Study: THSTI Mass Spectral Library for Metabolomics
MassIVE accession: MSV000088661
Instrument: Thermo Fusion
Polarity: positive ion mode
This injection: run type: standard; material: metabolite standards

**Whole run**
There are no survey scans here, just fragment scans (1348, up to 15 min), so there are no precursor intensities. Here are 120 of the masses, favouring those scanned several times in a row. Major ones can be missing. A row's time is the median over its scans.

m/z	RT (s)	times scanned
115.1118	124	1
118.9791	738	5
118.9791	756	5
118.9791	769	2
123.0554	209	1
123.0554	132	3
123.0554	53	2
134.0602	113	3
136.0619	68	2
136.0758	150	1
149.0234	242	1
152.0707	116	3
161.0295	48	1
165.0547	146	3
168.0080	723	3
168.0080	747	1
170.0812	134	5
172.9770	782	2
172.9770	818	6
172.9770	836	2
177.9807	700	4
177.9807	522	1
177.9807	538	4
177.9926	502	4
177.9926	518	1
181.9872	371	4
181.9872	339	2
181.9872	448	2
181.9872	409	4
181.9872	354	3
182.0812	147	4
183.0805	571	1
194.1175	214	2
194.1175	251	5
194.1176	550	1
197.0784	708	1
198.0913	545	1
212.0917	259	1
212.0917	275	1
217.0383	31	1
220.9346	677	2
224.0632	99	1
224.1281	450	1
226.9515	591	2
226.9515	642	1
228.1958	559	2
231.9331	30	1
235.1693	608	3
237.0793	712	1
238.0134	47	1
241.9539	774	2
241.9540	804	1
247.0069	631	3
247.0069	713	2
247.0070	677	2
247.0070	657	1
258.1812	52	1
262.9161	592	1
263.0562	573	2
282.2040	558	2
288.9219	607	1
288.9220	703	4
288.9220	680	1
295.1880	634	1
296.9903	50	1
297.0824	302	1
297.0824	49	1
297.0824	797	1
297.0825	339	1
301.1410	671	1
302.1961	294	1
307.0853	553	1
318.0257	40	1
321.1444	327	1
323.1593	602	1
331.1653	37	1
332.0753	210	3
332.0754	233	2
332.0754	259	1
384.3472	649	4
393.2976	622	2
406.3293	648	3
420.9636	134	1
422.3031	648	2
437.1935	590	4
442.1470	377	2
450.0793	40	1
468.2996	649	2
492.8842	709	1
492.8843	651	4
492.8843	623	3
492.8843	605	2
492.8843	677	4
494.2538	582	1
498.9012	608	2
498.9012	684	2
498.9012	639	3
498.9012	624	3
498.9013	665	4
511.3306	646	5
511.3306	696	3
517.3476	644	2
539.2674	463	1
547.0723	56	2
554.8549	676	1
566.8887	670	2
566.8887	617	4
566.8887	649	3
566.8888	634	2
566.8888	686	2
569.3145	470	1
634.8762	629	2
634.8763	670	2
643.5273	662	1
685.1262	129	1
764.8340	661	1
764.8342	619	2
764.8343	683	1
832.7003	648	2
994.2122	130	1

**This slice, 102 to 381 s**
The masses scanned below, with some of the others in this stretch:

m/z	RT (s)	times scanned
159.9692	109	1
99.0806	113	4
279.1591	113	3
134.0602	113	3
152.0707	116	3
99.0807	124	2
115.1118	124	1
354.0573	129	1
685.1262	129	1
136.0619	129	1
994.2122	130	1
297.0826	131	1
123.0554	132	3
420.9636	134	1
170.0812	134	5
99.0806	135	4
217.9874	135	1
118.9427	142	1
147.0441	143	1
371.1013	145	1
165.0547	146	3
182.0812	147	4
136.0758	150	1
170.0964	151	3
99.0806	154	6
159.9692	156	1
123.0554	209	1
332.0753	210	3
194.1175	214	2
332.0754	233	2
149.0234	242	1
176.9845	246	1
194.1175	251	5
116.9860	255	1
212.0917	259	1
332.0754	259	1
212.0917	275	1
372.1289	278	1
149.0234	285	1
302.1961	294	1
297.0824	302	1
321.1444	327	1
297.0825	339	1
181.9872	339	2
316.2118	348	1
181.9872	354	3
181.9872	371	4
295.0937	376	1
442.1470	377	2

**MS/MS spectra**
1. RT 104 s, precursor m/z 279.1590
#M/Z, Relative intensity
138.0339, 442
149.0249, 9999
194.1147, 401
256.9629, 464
Likely formula C16H22O4 ([M+H]+, ion C16H23O4+). Much of the strong signal is not assigned to this ion.

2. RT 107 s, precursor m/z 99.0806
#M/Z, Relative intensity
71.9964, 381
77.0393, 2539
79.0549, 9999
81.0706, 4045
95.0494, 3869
Likely formula C6H10O ([M+H]+, ion C6H11O+).

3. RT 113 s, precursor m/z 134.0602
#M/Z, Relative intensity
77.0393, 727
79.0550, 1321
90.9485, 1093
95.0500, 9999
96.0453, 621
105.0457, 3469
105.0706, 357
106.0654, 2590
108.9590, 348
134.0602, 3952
Ion formula C8H8NO+; adduct and structure open. Another ion of the same compound would help confirm this. Confidence 0.98.
Peaks: 77.0393: C6H5+; 79.0550: C6H7+; 95.0500: C6H7O+; 96.0453: C5H6NO+; 106.0654: C7H8N+; 134.0602: C8H8NO+ precursor

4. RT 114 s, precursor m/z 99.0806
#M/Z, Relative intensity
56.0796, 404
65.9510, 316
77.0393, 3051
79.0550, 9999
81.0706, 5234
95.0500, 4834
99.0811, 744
Likely formula C6H10O ([M+H]+, ion C6H11O+).

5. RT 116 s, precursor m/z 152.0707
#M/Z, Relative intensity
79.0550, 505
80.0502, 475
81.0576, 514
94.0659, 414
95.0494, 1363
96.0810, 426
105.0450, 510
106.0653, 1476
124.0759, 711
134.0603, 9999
Likely formula C8H9NO2 ([M+H]+, ion C8H10NO2+). Confidence 0.98.
Peaks: 79.0550: C6H7+; 80.0502: C5H6N+; 94.0659: C6H8N+; 95.0494: C6H7O+; 96.0810: C6H10N+; 106.0653: C7H8N+; 124.0759: C7H10NO+; 134.0603: C8H8NO+

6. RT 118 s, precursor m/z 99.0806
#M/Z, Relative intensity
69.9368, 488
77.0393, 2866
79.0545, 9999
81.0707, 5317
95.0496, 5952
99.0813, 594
Likely formula C6H10O ([M+H]+, ion C6H11O+).

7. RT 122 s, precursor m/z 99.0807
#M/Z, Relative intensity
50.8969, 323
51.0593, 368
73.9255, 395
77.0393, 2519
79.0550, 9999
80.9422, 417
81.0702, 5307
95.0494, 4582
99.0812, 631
Likely formula C6H10O ([M+H]+, ion C6H11O+).

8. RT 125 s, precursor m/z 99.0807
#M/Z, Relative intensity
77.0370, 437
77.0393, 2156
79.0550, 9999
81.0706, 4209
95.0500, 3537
Likely formula C6H10O ([M+H]+, ion C6H11O+).

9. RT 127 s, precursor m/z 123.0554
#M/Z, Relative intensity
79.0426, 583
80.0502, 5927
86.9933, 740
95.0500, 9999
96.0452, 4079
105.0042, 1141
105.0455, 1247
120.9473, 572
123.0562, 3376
Ion formula C6H7N2O+; adduct and structure open. A better scan would help confirm this. Confidence 0.98.
Peaks: 80.0502: C5H6N+; 96.0452: C5H6NO+; 105.0455: C6H5N2+; 123.0562: C6H7N2O+ precursor

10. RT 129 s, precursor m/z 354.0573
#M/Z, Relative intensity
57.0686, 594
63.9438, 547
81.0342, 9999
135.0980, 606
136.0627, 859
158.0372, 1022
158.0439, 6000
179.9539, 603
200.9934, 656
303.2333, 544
Tentatively Deoxyadenosine monophosphate, Nc1ncnc2c1ncn2C1CC(O)C(COP(=O)(O)O)O1 (C10H14N5O6P, [M+Na]+). Confidence 0.53.
Peaks: 81.0342: C5H5O+; 158.0439: C5H5N5Na+
Possible structures for C10H14N5O6P [M+Na]+ (probability): Deoxyadenosine monophosphate, Nc1ncnc2c1ncn2C1CC(O)C(COP(=O)(O)O)O1 (0.53); Nc1ncc2ncn(C3CC(O)C(COP(=O)(O)O)O3)c2n1 (0.12); something else (0.35)

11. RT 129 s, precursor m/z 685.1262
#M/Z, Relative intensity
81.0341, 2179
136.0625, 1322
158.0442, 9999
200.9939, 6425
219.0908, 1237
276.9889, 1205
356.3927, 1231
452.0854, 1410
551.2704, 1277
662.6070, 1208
Appears at about the same time as scan 10, and together they fit one molecule, C10H14N5O6P, as [M+Na]+ there and [2M+Na]+ here. Tentatively Deoxyadenosine monophosphate, Nc1ncnc2c1ncn2C1CC(O)C(COP(=O)(O)O)O1 (C10H14N5O6P, [2M+Na]+). Another ion of the same compound would help confirm this. Confidence 0.52.
Peaks: 81.0341: C5H5O+; 136.0625: C5H6N5+

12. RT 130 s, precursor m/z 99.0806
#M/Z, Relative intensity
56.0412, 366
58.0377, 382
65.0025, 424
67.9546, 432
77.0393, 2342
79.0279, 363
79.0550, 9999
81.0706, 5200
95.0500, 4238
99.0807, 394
Likely formula C6H10O ([M+H]+, ion C6H11O+).

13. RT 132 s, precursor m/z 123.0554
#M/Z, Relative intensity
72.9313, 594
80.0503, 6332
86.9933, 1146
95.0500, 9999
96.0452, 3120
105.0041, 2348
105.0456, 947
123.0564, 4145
Ion formula C6H7N2O+; adduct and structure open. A better scan would help confirm this.

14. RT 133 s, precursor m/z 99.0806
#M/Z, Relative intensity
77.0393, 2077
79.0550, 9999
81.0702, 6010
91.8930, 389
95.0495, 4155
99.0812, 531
Likely formula C6H10O ([M+H]+, ion C6H11O+).

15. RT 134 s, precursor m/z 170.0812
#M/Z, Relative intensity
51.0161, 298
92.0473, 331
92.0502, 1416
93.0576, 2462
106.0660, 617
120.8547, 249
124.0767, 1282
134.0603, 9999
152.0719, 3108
Likely pyridoxine, Cc1ncc(CO)c(CO)c1O (C8H11NO3, [M+H]+). Confidence 0.88. Class: Pyridines and derivatives.
Peaks: 92.0502: C6H6N+; 93.0576: C6H7N+•; 106.0660: C7H8N+; 124.0767: C7H10NO+; 134.0603: C8H8NO+
Possible structures for C8H11NO3 [M+H]+ (probability): pyridoxine, Cc1ncc(CO)c(CO)c1O (0.88); something else (0.12)

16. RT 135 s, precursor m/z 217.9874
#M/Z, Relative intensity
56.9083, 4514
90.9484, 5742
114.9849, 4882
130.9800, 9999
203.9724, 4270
Reads as inorganic or metal-containing ion. Confidence 0.65.

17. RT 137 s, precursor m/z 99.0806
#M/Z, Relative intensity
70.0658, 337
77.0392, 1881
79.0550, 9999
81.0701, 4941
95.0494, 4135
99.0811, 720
Likely formula C6H10O ([M+H]+, ion C6H11O+).

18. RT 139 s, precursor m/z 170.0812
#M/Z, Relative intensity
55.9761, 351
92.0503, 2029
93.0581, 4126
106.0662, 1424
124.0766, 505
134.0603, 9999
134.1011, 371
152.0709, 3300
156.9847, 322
Likely formula C8H11NO3 ([M+H]+, ion C8H12NO3+). Confidence 0.74.
Peaks: 92.0503: C6H6N+; 93.0581: C6H7N+•; 106.0662: C7H8N+; 124.0766: C7H10NO+; 134.0603: C8H8NO+; 152.0709: C8H10NO2+
Possible structures for C8H11NO3 [M+H]+ (probability): pyridoxine, Cc1ncc(CO)c(CO)c1O (0.18); 1-pyridin-3-ylpropane-1,2,3-triol, OCC(O)C(O)c1cccnc1 (0.04); something else (0.78)

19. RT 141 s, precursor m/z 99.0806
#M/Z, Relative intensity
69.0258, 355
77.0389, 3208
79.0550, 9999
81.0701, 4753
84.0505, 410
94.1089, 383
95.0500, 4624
Likely formula C6H10O ([M+H]+, ion C6H11O+).

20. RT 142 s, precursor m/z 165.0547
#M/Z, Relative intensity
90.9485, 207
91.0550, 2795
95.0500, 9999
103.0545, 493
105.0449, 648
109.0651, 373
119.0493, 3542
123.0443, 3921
Ion formula C9H9O3+; adduct and structure open. Confidence 1.00.
Peaks: 91.0550: C7H7+; 95.0500: C6H7O+; 103.0545: C8H7+; 119.0493: C8H7O+; 123.0443: C7H7O2+

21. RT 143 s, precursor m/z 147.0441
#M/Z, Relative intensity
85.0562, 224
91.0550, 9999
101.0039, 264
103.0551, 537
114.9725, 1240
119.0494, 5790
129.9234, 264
Ion formula C9H7O2+; adduct and structure open. May be an in-source fragment. Confidence 1.00.
Peaks: 91.0550: C7H7+; 103.0551: C8H7+; 119.0494: C8H7O+

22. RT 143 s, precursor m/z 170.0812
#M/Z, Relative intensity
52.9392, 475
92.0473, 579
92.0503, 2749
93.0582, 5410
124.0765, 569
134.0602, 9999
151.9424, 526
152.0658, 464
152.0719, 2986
Tentatively pyridoxine, Cc1ncc(CO)c(CO)c1O (C8H11NO3, [M+H]+). Confidence 0.53.
Peaks: 92.0503: C6H6N+; 93.0582: C6H7N+•; 124.0765: C7H10NO+; 134.0602: C8H8NO+
Possible structures for C8H11NO3 [M+H]+ (probability): pyridoxine, Cc1ncc(CO)c(CO)c1O (0.53); 3-hydroxy-2-(1-hydroxypropyl)-1H-pyridin-4-one, CCC(O)c1[nH]ccc(=O)c1O (0.12); 3,5-bis(hydroxymethyl)-6-methyl-1H-pyridin-2-one, Cc1[nH]c(=O)c(CO)cc1CO (0.04); something else (0.31)

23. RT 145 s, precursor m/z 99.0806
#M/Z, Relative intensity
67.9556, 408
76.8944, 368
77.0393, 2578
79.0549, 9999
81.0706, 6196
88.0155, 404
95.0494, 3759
Likely formula C6H10O ([M+H]+, ion C6H11O+).

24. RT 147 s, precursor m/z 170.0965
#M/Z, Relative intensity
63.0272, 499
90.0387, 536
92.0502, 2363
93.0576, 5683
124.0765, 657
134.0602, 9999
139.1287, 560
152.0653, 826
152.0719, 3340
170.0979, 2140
Ion formula C12H12N+; adduct and structure open. Much of the strong signal is not assigned to this ion.

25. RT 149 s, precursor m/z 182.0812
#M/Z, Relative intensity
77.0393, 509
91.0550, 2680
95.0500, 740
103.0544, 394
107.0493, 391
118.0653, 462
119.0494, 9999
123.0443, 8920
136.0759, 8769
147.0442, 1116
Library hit: Tyrosine; C9H11NO3; [M+H]+; NC(Cc1ccc(O)cc1)C(=O)O. Class: Carboxylic acids and derivatives.
Peaks: 91.0550: C7H7+ benzyl/tropylium; 95.0500: C6H7O+ from *c1ccc(O)cc1; 103.0544: C8H7+; 118.0653: C8H8N+; 119.0494: C8H7O+; 123.0443: C7H7O2+; 136.0759: C8H10NO+ tyrosine immonium; 147.0442: C9H7O2+

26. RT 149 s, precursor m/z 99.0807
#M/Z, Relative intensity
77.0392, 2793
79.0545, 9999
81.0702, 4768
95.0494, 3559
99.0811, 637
Likely formula C6H10O ([M+H]+, ion C6H11O+).

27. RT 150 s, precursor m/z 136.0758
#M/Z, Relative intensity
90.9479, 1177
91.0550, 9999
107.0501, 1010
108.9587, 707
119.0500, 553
Ion formula C8H10NO+; adduct and structure open. May be an in-source fragment. Confidence 0.98.
Peaks: 91.0550: C7H7+; 107.0501: C7H7O+; 119.0500: C8H7O+

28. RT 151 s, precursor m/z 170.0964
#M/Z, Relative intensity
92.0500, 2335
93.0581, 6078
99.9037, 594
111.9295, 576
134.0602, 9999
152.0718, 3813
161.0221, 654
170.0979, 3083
Ion formula C12H12N+; adduct and structure open. Much of the strong signal is not assigned to this ion.

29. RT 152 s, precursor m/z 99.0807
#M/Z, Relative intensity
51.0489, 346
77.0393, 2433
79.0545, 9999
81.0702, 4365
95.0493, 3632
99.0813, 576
Likely formula C6H10O ([M+H]+, ion C6H11O+).

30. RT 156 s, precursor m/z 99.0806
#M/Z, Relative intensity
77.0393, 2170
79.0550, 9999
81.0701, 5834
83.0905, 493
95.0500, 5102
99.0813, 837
Likely formula C6H10O ([M+H]+, ion C6H11O+).

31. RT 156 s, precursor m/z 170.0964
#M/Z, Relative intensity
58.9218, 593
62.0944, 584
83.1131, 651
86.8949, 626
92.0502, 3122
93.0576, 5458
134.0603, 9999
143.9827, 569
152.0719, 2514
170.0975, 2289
Ion formula C12H12N+; adduct and structure open. Much of the strong signal is not assigned to this ion.

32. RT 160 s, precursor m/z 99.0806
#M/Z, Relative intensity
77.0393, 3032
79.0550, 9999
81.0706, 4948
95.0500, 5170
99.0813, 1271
Likely formula C6H10O ([M+H]+, ion C6H11O+).

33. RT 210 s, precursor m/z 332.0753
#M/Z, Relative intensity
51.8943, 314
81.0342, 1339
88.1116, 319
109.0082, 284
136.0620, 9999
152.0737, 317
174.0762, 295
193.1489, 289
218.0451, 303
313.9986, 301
[M+H]+ of C10H14N5O6P; probably Deoxyadenosine monophosphate, Nc1ncnc2c1ncn2C1CC(O)C(COP(=O)(O)O)O1 or a near isomer. Confidence 0.79.
Peaks: 81.0342: C5H5O+; 136.0620: C5H6N5+
Possible structures for C10H14N5O6P [M+H]+ (probability): Deoxyadenosine monophosphate, Nc1ncnc2c1ncn2C1CC(O)C(COP(=O)(O)O)O1 (0.21); something else (0.79)

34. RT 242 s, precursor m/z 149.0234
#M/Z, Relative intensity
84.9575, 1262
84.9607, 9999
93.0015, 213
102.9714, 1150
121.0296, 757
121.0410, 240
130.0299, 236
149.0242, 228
Reads as inorganic or metal-containing ion. A better scan would help confirm this. Confidence 0.78.

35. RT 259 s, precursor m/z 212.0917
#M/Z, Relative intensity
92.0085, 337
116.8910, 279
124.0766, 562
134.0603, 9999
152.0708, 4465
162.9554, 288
Likely formula C10H13NO4 ([M+H]+, ion C10H14NO4+). Confidence 0.93.
Peaks: 124.0766: C7H10NO+; 134.0603: C8H8NO+; 152.0708: C8H10NO2+
Possible structures for C10H13NO4 [M+H]+ (probability): CC(=O)OCc1c(CO)cnc(C)c1O (0.08); CC(=O)OCc1cnc(C)c(O)c1CO (in silico) (0.03); something else (0.89)

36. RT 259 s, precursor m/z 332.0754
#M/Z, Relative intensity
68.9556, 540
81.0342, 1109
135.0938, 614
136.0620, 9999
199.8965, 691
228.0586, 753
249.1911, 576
Tentatively Deoxyadenosine monophosphate, Nc1ncnc2c1ncn2C1CC(O)C(COP(=O)(O)O)O1 (C10H14N5O6P, [M+H]+). Confidence 0.61.
Peaks: 81.0342: C5H5O+; 136.0620: C5H6N5+
Possible structures for C10H14N5O6P [M+H]+ (probability): Deoxyadenosine monophosphate, Nc1ncnc2c1ncn2C1CC(O)C(COP(=O)(O)O)O1 (0.61); something else (0.39)

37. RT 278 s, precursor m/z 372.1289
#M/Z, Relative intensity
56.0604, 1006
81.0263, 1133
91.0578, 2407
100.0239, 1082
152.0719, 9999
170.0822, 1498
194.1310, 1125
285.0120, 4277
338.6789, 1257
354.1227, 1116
Tentative formulas, best first: C16H21F2N3O3P+, score 0.77. Top candidate: [M+H]+ of C16H20F2N3O3P. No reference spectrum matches.

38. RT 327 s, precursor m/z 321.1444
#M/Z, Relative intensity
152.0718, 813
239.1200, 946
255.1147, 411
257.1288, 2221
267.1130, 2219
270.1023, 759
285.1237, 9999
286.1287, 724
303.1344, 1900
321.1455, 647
Ion formula C16H21N2O5+; adduct and structure open. Confidence 0.97.
Peaks: 257.1288: C15H17N2O2+; 267.1130: C16H15N2O2+; 285.1237: C16H17N2O3+; 303.1344: C16H19N2O4+; 321.1455: C16H21N2O5+ precursor
Possible structures for C16H20N2O5 [M+H]+ (probability): Cc1ncc(CO)c(Cc2nc(C)c(O)c(CO)c2CO)c1O (0.16); 5-(3-carboxypropanoylamino)-2-piperidin-1-ylbenzoic acid, O=C(O)CCC(=O)Nc1ccc(N2CCCCC2)c(C(=O)O)c1 (0.05); something else (0.79)

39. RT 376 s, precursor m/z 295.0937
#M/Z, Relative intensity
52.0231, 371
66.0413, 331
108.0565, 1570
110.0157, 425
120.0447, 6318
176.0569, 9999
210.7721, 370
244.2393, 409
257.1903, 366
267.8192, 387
Ion formula C14H11N6O2+; adduct and structure open. Confidence 0.97. Class: Pteridines and derivatives.
Peaks: 108.0565: C5H6N3+; 120.0447: C7H6NO+; 176.0569: C7H6N5O+

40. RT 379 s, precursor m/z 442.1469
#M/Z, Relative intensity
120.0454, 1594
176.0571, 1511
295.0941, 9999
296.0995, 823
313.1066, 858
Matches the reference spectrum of folic acid. Formula C19H19N7O6, ion [M+H]+, structure c1cc(NCc2cnc3[nH]c(N)nc(=O)c3n2)ccc1C(=O)NC(CCC(=O)O)C(=O)O. Class: Carboxylic acids and derivatives.
Peaks: 120.0454: C7H6NO+; 176.0571: C7H6N5O+ from *Cc1cnc2[nH]c(N)nc(=O)c2n1; 295.0941: C14H11N6O2+ from *C(=O)c1ccc(NCc2cnc3[nH]c(N)nc(=O)c3n2)cc1

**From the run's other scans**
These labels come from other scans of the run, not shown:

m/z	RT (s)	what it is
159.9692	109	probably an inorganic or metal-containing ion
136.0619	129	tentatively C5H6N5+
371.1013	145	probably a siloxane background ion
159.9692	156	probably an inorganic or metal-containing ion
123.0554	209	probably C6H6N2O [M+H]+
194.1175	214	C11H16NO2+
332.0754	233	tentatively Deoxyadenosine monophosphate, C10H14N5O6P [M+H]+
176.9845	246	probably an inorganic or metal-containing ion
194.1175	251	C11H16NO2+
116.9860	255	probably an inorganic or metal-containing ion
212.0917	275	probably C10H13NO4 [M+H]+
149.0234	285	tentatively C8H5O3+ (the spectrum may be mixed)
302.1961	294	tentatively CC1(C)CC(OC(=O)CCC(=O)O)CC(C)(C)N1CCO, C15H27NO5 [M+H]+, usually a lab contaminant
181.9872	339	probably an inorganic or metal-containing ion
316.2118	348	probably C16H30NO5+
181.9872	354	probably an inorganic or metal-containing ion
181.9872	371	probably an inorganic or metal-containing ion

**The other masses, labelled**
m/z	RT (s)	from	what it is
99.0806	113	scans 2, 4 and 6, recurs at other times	probably C6H10O [M+H]+ (perhaps background, or a peak's tail)
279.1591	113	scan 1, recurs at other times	probably C16H22O4 [M+H]+ (the spectrum may be mixed) (perhaps background, or a peak's tail)
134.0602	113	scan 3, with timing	probably [M+H-H2O]+ of the molecule that gives 152.0707 (C8H9NO2)
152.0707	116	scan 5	probably C8H9NO2 [M+H]+
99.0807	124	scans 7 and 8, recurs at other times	probably C6H10O [M+H]+ (perhaps background, or a peak's tail)
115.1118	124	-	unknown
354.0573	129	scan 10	tentatively Deoxyadenosine monophosphate, C10H14N5O6P [M+Na]+
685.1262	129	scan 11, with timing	probably [2M+Na]+ of the molecule that gives 354.0573 (tentatively Deoxyadenosine monophosphate)
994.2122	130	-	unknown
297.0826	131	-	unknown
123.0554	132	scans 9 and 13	probably C6H7N2O+
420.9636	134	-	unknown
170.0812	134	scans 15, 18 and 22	likely pyridoxine, C8H11NO3 [M+H]+
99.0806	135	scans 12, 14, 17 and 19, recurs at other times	probably C6H10O [M+H]+ (perhaps background, or a peak's tail)
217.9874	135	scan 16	probably an inorganic or metal-containing ion
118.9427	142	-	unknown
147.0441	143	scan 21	C9H7O2+
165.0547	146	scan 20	C9H9O3+
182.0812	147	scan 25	putatively Tyrosine, C9H11NO3 [M+H]+
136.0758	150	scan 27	probably C8H10NO+
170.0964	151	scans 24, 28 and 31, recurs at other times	probably C12H12N+ (the spectrum may be mixed) (perhaps background, or a peak's tail)
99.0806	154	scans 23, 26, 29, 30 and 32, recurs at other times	probably C6H10O [M+H]+ (perhaps background, or a peak's tail)
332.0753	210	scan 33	likely Deoxyadenosine monophosphate or an isomer, C10H14N5O6P [M+H]+
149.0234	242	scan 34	probably an inorganic or metal-containing ion
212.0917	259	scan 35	probably C10H13NO4 [M+H]+
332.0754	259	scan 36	tentatively Deoxyadenosine monophosphate, C10H14N5O6P [M+H]+
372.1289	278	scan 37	unknown
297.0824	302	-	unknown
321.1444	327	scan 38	C16H21N2O5+
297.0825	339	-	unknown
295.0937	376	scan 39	C14H11N6O2+
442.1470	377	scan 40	putatively folic acid, C19H19N7O6 [M+H]+

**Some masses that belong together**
- At 116 s, 2 masses probably come from one molecule, C8H9NO2: 152.0707 [M+H]+ and 134.0602 [M+H-H2O]+.
- At 129 s, 2 masses probably come from one molecule, tentatively Deoxyadenosine monophosphate (C10H14N5O6P): 354.0573 [M+Na]+ and 685.1262 [2M+Na]+.